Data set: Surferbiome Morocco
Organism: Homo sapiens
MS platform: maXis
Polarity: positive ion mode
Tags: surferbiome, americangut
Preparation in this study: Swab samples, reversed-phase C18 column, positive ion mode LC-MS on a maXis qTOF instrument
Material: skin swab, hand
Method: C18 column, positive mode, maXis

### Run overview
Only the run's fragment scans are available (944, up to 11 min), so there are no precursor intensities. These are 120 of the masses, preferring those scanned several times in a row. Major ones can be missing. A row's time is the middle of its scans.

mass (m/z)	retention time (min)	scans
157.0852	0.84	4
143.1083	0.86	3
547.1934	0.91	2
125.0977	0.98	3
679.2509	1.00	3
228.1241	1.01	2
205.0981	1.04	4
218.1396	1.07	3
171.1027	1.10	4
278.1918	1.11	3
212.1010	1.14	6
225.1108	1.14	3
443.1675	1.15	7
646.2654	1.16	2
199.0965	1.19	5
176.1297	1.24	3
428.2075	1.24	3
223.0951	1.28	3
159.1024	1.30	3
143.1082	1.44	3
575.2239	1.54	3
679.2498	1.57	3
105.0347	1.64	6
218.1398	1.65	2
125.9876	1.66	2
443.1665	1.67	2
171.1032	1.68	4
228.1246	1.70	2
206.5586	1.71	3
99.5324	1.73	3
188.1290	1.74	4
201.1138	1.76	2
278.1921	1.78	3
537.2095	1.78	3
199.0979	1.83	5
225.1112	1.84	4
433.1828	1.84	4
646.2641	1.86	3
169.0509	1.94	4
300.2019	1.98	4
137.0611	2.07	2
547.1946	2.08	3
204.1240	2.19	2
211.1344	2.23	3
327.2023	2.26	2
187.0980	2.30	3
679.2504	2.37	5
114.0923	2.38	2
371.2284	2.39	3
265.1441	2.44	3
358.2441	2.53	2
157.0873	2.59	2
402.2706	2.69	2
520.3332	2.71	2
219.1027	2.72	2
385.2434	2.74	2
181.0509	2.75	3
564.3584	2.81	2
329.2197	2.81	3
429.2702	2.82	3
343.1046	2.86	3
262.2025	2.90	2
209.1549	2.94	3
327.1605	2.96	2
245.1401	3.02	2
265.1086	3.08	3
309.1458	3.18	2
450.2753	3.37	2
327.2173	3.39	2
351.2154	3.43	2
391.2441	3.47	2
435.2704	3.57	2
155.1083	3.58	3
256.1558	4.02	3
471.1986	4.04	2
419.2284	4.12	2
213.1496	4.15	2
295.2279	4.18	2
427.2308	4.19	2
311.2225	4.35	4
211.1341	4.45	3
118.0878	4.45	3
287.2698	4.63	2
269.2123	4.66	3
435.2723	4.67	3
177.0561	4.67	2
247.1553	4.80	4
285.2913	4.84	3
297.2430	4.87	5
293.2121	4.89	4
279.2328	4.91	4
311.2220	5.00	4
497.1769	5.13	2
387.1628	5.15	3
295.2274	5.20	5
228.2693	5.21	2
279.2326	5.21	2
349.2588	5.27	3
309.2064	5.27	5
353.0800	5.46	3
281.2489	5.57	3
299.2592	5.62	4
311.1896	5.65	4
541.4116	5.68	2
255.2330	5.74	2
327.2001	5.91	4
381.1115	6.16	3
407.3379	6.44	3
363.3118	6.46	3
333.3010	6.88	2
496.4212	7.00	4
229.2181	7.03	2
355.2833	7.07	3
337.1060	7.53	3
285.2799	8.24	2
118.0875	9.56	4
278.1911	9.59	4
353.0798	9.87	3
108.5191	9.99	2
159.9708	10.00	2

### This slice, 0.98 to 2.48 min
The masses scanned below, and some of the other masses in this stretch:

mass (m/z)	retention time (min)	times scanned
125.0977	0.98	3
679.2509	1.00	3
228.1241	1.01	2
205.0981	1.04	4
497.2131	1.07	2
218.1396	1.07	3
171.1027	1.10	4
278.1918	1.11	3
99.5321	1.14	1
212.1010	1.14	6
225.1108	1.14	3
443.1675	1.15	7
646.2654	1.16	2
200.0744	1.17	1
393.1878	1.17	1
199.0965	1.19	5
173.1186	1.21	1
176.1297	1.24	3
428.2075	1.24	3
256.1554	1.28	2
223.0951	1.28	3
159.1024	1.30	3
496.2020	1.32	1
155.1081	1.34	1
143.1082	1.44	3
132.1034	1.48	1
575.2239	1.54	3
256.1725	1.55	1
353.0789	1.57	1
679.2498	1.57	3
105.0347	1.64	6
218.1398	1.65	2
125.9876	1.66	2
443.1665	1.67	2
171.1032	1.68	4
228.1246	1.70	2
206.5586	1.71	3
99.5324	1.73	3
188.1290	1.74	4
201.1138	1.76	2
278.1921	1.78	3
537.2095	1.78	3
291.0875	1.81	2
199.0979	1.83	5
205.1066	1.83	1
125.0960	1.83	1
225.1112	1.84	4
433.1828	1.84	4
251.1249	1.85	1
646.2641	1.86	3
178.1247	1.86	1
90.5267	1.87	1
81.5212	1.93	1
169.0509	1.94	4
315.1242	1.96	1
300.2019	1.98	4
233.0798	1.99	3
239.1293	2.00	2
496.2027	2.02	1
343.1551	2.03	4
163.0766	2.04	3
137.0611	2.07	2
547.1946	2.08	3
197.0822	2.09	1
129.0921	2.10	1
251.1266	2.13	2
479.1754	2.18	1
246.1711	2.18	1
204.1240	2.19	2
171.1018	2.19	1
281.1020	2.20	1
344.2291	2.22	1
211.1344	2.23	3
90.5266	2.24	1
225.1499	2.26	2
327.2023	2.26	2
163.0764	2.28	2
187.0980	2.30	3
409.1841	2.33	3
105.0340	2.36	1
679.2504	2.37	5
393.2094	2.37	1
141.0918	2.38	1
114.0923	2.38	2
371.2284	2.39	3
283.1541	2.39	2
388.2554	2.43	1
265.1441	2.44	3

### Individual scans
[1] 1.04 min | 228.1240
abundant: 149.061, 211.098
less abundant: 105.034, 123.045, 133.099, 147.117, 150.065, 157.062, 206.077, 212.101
Composition C11H18NO4+; not identified further. Confidence 0.90.
Fragment ions: 211.098 = C11H15O4+ (NH3 lost); 149.061 = C9H9O2+; 123.045 = C7H7O2+ (C4H11NO2 lost); 105.034 = C7H5O+

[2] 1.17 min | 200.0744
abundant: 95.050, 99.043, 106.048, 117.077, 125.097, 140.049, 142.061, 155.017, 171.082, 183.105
Precursor loses C2H7N to 155.017. No formula scored well. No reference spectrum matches.

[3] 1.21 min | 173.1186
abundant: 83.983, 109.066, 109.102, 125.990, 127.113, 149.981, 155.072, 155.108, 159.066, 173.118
Composition C9H17O3+; not identified further. Some main peaks are unassigned, so the spectrum may be mixed.

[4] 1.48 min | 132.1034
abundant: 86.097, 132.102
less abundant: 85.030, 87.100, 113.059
Ion C6H14NO2+, likely [M+H]+ of C6H13NO2; structure open. Confidence 0.96. Likely class: Carboxylic acids and derivatives.
Fragment ions: 132.102 = C6H14NO2+ (precursor); 86.097 = C5H12N+ (CH2O2 lost)
Ranked candidates for C6H13NO2 [M+H]+: Isoleucine, CCC(C)C(N)C(=O)O (26%); not listed (74%)

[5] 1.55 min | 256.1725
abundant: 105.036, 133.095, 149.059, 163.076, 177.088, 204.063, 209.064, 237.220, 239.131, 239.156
No formula scored well. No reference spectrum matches.

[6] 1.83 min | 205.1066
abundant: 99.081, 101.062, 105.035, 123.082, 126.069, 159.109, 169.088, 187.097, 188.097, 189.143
Ion formula probably C9H17O5+. A better scan would help confirm this.

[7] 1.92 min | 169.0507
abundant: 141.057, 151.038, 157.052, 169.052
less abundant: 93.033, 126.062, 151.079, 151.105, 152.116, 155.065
Ion formula probably C8H9O4+.

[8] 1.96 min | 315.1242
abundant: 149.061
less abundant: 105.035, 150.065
[M+H]+ of C18H18O5; probably Diethylene glycol dibenzoate, O=C(OCCOCCOC(=O)c1ccccc1)c1ccccc1 or a near isomer. Confidence 0.85.
Fragment ions: 149.061 = C9H9O2+ (C9H10O3 lost); 105.035 = C7H5O+
Ranked candidates for C18H18O5 [M+H]+: Diethylene glycol dibenzoate, O=C(OCCOCCOC(=O)c1ccccc1)c1ccccc1 (40%); not listed (60%)

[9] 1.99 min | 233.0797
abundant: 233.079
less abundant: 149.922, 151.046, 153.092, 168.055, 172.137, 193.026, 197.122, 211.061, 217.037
Ion formula probably C11H14NaO4+. This ion alone may not settle the call.

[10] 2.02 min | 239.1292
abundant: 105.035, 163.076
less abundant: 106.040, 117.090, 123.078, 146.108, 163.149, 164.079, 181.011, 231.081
Ion C13H19O4+, likely [M+H]+ of C13H18O4; structure open.

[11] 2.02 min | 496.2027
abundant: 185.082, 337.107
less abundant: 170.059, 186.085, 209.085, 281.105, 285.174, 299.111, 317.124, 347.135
Ion C20H34NO13+, likely [M+NH4]+ of C20H30O13; structure open. Confidence 0.86.
Fragment ions: 347.135 = C15H23O9+ (C5H11NO4 lost); 317.124 = C14H21O8+ (C6H13NO5 lost); 185.082 = C9H13O4+
Ranked candidates for C20H30O13 [M+NH4]+: COc1cc(OC2OC(COC3OCC(O)C(O)C3O)C(O)C(O)C2O)cc(OC)c1OC (13%); Kelampayoside A, COc1cc(OC2OC(COC3OCC(O)(CO)C3O)C(O)C(O)C2O)cc(OC)c1OC (4%); not listed (83%)

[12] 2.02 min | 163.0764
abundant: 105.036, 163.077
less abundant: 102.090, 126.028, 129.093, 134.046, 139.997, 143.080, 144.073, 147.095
Composition C10H11O2+; not identified further. A better scan would help confirm this. Some main peaks are unassigned, so the spectrum may be mixed.

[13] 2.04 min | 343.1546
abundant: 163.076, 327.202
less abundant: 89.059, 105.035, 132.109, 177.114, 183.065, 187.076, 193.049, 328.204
[M+H]+ of C20H22O5; probably Di(propylene glycol) dibenzoate, CC(COCC(C)OC(=O)c1ccccc1)OC(=O)c1ccccc1 or a near isomer. Confidence 0.74.
Fragment ions: 187.076 = C12H11O2+ (C8H12O3 lost); 183.065 = C9H11O4+ (C11H12O lost); 163.076 = C10H11O2+ (C10H12O3 lost); 105.035 = C7H5O+
Ranked candidates for C20H22O5 [M+H]+: Di(propylene glycol) dibenzoate, CC(COCC(C)OC(=O)c1ccccc1)OC(=O)c1ccccc1 (43%); 3-(3-benzoyloxypropoxy)propyl benzoate, O=C(OCCCOCCCOC(=O)c1ccccc1)c1ccccc1 (5%); 2-(2-benzoyloxypropoxy)propyl benzoate, CC(COC(=O)c1ccccc1)OCC(C)OC(=O)c1ccccc1 (5%); not listed (47%)

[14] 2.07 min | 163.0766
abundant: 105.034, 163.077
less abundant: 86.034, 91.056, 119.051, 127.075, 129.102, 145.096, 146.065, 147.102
Composition C10H11O2+; not identified further. May be an in-source fragment. Confidence 0.93.
Fragment ions: 163.077 = C10H11O2+ (precursor); 119.051 = C8H7O+ (C2H4O lost); 105.034 = C7H5O+ (C3H6O lost); 91.056 = C7H7+ (C3H4O2 lost)

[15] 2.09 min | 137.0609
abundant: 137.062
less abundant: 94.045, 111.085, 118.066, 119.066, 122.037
Ion formula probably C8H9O2+. A better scan would help confirm this.

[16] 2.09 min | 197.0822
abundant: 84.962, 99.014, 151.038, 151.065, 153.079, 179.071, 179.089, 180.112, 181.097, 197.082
Ion formula probably C10H13O4+. Some main peaks are unassigned, so the spectrum may be mixed.

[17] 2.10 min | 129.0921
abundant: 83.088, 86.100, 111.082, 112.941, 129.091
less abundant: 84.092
Ion C7H13O2+, likely [M+H]+ of C7H12O2; structure open. Confidence 0.86.
Fragment ions: 129.091 = C7H13O2+ (precursor); 111.082 = C7H11O+ (H2O lost); 83.088 = C6H11+ (CH2O2 lost)
Ranked candidates for C7H12O2 [M+H]+: 5-propyloxolan-2-one, CCCC1CCC(=O)O1 (26%); 5-hydroxy-4-methylhex-3-enal, CC(=CCC=O)C(C)O (7%); 3,4-dimethyloxan-2-one, CC1CCOC(=O)C1C (5%); not listed (62%)

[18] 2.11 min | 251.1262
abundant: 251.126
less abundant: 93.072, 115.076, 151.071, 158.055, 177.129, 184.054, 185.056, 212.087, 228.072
Ion formula probably C12H20NaO4+. This ion alone may not settle the call.

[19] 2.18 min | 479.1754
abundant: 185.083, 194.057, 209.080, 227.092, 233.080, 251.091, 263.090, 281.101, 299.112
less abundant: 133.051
[M+H]+ of C20H30O13; a weak lead is Kelampayoside A, COc1cc(OC2OC(COC3OCC(O)(CO)C3O)C(O)C(O)C2O)cc(OC)c1OC or something close to it. Confidence 0.57.
Fragment ions: 299.112 = C14H19O7+ (C6H12O6 lost); 281.101 = C14H17O6+ (C6H14O7 lost); 251.091 = C13H15O5+; 227.092 = C11H15O5+; 185.083 = C9H13O4+; 133.051 = C5H9O4+
Ranked candidates for C20H30O13 [M+H]+: Kelampayoside A, COc1cc(OC2OC(COC3OCC(O)(CO)C3O)C(O)C(O)C2O)cc(OC)c1OC (10%); COc1cc(OC2OC(COC3OCC(O)C(O)C3O)C(O)C(O)C2O)cc(OC)c1OC (6%); not listed (84%)

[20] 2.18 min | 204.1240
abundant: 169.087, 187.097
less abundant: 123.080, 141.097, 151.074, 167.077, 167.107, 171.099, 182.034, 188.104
Ion C9H18NO4+, likely [M+NH4]+ of C9H14O4; structure open. A better scan would help confirm this. Confidence 0.92.
Fragment ions: 187.097 = C9H15O4+ (NH3 lost); 169.087 = C9H13O3+ (H2O + NH3 lost); 123.080 = C8H11O+

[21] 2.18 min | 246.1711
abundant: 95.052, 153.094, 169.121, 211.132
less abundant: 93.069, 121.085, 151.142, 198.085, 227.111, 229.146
Ion formula probably C12H24NO4+.

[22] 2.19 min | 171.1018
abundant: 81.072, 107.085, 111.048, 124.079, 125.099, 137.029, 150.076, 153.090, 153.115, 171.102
Ion formula probably C9H15O3+. A better scan would help confirm this.

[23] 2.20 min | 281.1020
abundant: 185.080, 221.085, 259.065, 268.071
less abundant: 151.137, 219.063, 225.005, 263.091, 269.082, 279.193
Precursor loses H2O to 263.091. No formula scored well. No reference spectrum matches.

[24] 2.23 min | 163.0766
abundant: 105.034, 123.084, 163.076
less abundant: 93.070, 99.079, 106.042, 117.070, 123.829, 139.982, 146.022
Composition C10H11O2+; not identified further. May be an in-source fragment. Confidence 0.95.
Fragment ions: 163.076 = C10H11O2+ (precursor); 117.070 = C9H9+ (CH2O2 lost); 105.034 = C7H5O+ (C3H6O lost); 93.070 = C7H9+ (C3H2O2 lost)

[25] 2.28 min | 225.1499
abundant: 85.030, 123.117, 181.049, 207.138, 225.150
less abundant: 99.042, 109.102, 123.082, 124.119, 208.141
Composition C13H21O3+; not identified further. Confidence 0.96.
Fragment ions: 225.150 = C13H21O3+ (precursor); 207.138 = C13H19O2+ (H2O lost); 123.117 = C9H15+ (C4H6O3 lost); 123.082 = C8H11O+ (C5H10O2 lost); 109.102 = C8H13+ (C5H8O3 lost); 85.030 = C4H5O2+ (C9H16O lost)

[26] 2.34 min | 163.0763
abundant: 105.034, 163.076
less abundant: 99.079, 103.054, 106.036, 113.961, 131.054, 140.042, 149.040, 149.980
Ion formula probably C10H11O2+.

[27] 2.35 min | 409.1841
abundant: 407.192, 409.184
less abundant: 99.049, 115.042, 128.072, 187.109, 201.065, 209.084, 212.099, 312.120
Ion formula probably C19H30NaO8+. This ion alone may not settle the call.

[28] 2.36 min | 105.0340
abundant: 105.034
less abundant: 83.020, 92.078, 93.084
Ion formula probably C7H5O+. May be an in-source fragment.

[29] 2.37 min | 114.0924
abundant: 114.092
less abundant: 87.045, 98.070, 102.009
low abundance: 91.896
Ion formula probably C6H12NO+.

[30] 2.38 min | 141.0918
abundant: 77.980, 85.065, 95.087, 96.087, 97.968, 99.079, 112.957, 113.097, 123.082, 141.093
Composition C8H13O2+; not identified further. Confidence 0.97.
Fragment ions: 141.093 = C8H13O2+ (precursor); 123.082 = C8H11O+ (H2O lost); 113.097 = C7H13O+ (CO lost); 95.087 = C7H11+ (CH2O2 lost); 85.065 = C5H9O+ (C3H4O lost)

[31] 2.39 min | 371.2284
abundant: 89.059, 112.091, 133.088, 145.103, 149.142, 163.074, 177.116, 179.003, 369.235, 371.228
Composition C16H35O9+; not identified further. A better scan would help confirm this. Some main peaks are unassigned, so the spectrum may be mixed.

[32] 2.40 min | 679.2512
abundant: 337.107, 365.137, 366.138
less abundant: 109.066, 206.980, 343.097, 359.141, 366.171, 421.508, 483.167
Ion formula probably C35H35N8O5S+. A better scan would help confirm this. Confidence 0.72.
Fragment ions: 109.066 = C7H9O+
Ranked candidates for C35H34N8O5S [M+H]+: [C-]#[N+]C(=Cc1cc2c(s1)-c1ccc(N(C)CCOC(=O)NCc3ccc(COc4nc(N)nc5nc[nH]c45)cc3)cc1C2(C)C)C(=O)OC (18%); COC(=O)C(C#N)=Cc1cc2c(s1)-c1ccc(N(C)CCOC(=O)NCc3ccc(COc4nc(N)nc5nc[nH]c45)cc3)cc1C2(C)C (15%); not listed (67%)

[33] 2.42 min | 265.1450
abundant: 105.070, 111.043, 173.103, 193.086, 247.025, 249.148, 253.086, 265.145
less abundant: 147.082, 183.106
Ion formula probably C15H21O4+. Some main peaks are unassigned, so the spectrum may be mixed.

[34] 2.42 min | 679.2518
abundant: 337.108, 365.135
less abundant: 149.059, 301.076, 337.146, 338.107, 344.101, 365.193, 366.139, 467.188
Ion formula probably C35H35N8O5S+. A better scan would help confirm this. Confidence 0.72.
Ranked candidates for C35H34N8O5S [M+H]+: [C-]#[N+]C(=Cc1cc2c(s1)-c1ccc(N(C)CCOC(=O)NCc3ccc(COc4nc(N)nc5nc[nH]c45)cc3)cc1C2(C)C)C(=O)OC (18%); COC(=O)C(C#N)=Cc1cc2c(s1)-c1ccc(N(C)CCOC(=O)NCc3ccc(COc4nc(N)nc5nc[nH]c45)cc3)cc1C2(C)C (15%); not listed (67%)

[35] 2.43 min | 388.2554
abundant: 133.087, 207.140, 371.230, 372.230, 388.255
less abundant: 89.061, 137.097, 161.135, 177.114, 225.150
Likely Octaethylene glycol, OCCOCCOCCOCCOCCOCCOCCOCCO (C16H34O9, [M+NH4]+). Confidence 0.80. Likely class: Organooxygen compounds.
Fragment ions: 388.255 = C16H38NO9+ (precursor); 371.230 = C16H35O9+ (NH3 lost); 225.150 = C13H21O3+; 207.140 = C13H19O2+; 177.114 = C8H17O4+ (piece *CCOCCOCCOCCO); 161.135 = C12H17+; 137.097 = C9H13O+; 133.087 = C6H13O3+ (piece *CCOCCOCCO); 89.061 = C4H9O2+ (piece *CCOCCO)
Ranked candidates for C16H34O9 [M+NH4]+: Octaethylene glycol, OCCOCCOCCOCCOCCOCCOCCOCCO (80%); not listed (20%)

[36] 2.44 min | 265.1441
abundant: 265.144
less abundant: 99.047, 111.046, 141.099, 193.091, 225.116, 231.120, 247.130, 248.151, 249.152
Ion formula probably C15H21O4+. Some main peaks are unassigned, so the spectrum may be mixed.

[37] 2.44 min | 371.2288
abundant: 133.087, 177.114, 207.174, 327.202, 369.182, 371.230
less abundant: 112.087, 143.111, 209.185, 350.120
Appears at about the same time as scan 35, and together they fit one molecule, C16H34O9, as [M+NH4]+ there and [M+H]+ here. The ion is then C16H35O9+.

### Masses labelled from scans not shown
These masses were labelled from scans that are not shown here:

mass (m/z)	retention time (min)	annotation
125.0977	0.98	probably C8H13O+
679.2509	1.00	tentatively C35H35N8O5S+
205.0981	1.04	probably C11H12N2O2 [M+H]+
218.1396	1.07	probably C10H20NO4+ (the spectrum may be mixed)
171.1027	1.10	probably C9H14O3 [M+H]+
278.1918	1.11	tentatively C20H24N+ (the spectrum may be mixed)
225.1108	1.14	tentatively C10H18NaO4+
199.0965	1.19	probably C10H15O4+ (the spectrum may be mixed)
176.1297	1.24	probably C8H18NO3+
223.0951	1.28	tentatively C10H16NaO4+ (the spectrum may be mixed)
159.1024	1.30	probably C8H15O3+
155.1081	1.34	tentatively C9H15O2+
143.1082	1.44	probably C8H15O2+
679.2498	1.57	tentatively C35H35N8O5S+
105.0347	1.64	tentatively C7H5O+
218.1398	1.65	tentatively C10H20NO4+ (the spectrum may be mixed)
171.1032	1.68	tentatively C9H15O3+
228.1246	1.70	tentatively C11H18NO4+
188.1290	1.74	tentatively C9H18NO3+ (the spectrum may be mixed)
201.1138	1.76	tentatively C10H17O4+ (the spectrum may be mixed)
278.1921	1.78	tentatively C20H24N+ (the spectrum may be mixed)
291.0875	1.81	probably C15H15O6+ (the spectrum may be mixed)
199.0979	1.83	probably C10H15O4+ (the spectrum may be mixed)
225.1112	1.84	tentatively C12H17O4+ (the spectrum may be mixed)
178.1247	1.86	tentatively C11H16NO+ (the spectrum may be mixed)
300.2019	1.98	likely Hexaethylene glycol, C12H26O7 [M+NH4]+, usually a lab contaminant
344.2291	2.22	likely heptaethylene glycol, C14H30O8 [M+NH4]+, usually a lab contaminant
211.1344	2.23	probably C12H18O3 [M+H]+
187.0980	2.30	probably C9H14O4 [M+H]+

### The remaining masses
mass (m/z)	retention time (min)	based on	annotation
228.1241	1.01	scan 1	C11H18NO4+
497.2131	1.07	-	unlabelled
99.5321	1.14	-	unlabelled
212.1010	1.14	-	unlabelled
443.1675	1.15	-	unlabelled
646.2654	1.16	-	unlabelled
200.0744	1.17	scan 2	unlabelled
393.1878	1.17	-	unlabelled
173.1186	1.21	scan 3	probably C9H17O3+ (the spectrum may be mixed)
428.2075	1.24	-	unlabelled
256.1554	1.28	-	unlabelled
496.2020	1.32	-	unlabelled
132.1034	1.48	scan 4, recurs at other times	probably C6H13NO2 [M+H]+ (perhaps background, or a peak's tail)
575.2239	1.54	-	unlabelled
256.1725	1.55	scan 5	unlabelled
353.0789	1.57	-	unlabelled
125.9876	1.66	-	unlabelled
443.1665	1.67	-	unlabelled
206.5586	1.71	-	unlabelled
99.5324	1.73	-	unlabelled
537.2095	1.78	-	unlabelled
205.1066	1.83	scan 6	tentatively C9H17O5+
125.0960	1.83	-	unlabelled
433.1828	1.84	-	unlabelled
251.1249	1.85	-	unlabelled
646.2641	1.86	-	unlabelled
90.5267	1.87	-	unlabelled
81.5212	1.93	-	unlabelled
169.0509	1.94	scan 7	tentatively C8H9O4+
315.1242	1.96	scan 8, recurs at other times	likely Diethylene glycol dibenzoate or an isomer, C18H18O5 [M+H]+, usually a lab contaminant (perhaps background, or a peak's tail)
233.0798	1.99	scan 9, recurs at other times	tentatively C11H14NaO4+ (perhaps background, or a peak's tail)
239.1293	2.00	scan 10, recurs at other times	probably C13H18O4 [M+H]+ (perhaps background, or a peak's tail)
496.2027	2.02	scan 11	probably C20H30O13 [M+NH4]+
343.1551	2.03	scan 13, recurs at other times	likely Di(propylene glycol) dibenzoate or an isomer, C20H22O5 [M+H]+, usually a lab contaminant (perhaps background, or a peak's tail)
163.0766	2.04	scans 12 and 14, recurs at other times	probably C10H11O2+ (the spectrum may be mixed) (perhaps background, or a peak's tail)
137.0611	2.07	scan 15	tentatively C8H9O2+
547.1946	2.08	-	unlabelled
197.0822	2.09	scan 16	tentatively C10H13O4+ (the spectrum may be mixed)
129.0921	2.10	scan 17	probably C7H12O2 [M+H]+
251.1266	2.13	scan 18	tentatively C12H20NaO4+
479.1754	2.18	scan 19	tentatively Kelampayoside A or an isomer, C20H30O13 [M+H]+
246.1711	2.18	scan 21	tentatively C12H24NO4+
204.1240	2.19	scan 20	probably C9H14O4 [M+NH4]+
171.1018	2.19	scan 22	tentatively C9H15O3+
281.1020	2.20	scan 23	unlabelled
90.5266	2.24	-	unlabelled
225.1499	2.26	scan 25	C13H21O3+
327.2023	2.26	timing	probably [M+H]+ of the molecule that gives 344.2291 (likely heptaethylene glycol), usually a lab contaminant
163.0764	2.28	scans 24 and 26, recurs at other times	C10H11O2+ (perhaps background, or a peak's tail)
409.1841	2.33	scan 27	tentatively C19H30NaO8+
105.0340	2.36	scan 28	tentatively C7H5O+
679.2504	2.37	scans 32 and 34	tentatively C35H35N8O5S+
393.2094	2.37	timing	probably [M+Na]+ of the molecule that gives 388.2554 (likely Octaethylene glycol), usually a lab contaminant
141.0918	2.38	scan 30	C8H13O2+
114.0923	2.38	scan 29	tentatively C6H12NO+
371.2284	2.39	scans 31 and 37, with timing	probably [M+H]+ of the molecule that gives 388.2554 (likely Octaethylene glycol), usually a lab contaminant
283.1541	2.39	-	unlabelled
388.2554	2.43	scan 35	likely Octaethylene glycol, C16H34O9 [M+NH4]+, usually a lab contaminant
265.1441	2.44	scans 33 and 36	tentatively C15H21O4+ (the spectrum may be mixed)

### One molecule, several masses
- At 2.22 min, 2 masses probably come from one molecule, likely heptaethylene glycol (C14H30O8), usually a lab contaminant: 344.2291 [M+NH4]+ and 327.2023 [M+H]+.
- At 2.43 min, 3 masses probably come from one molecule, likely Octaethylene glycol (C16H34O9), usually a lab contaminant: 388.2554 [M+NH4]+, 371.2284 [M+H]+ and 393.2094 [M+Na]+.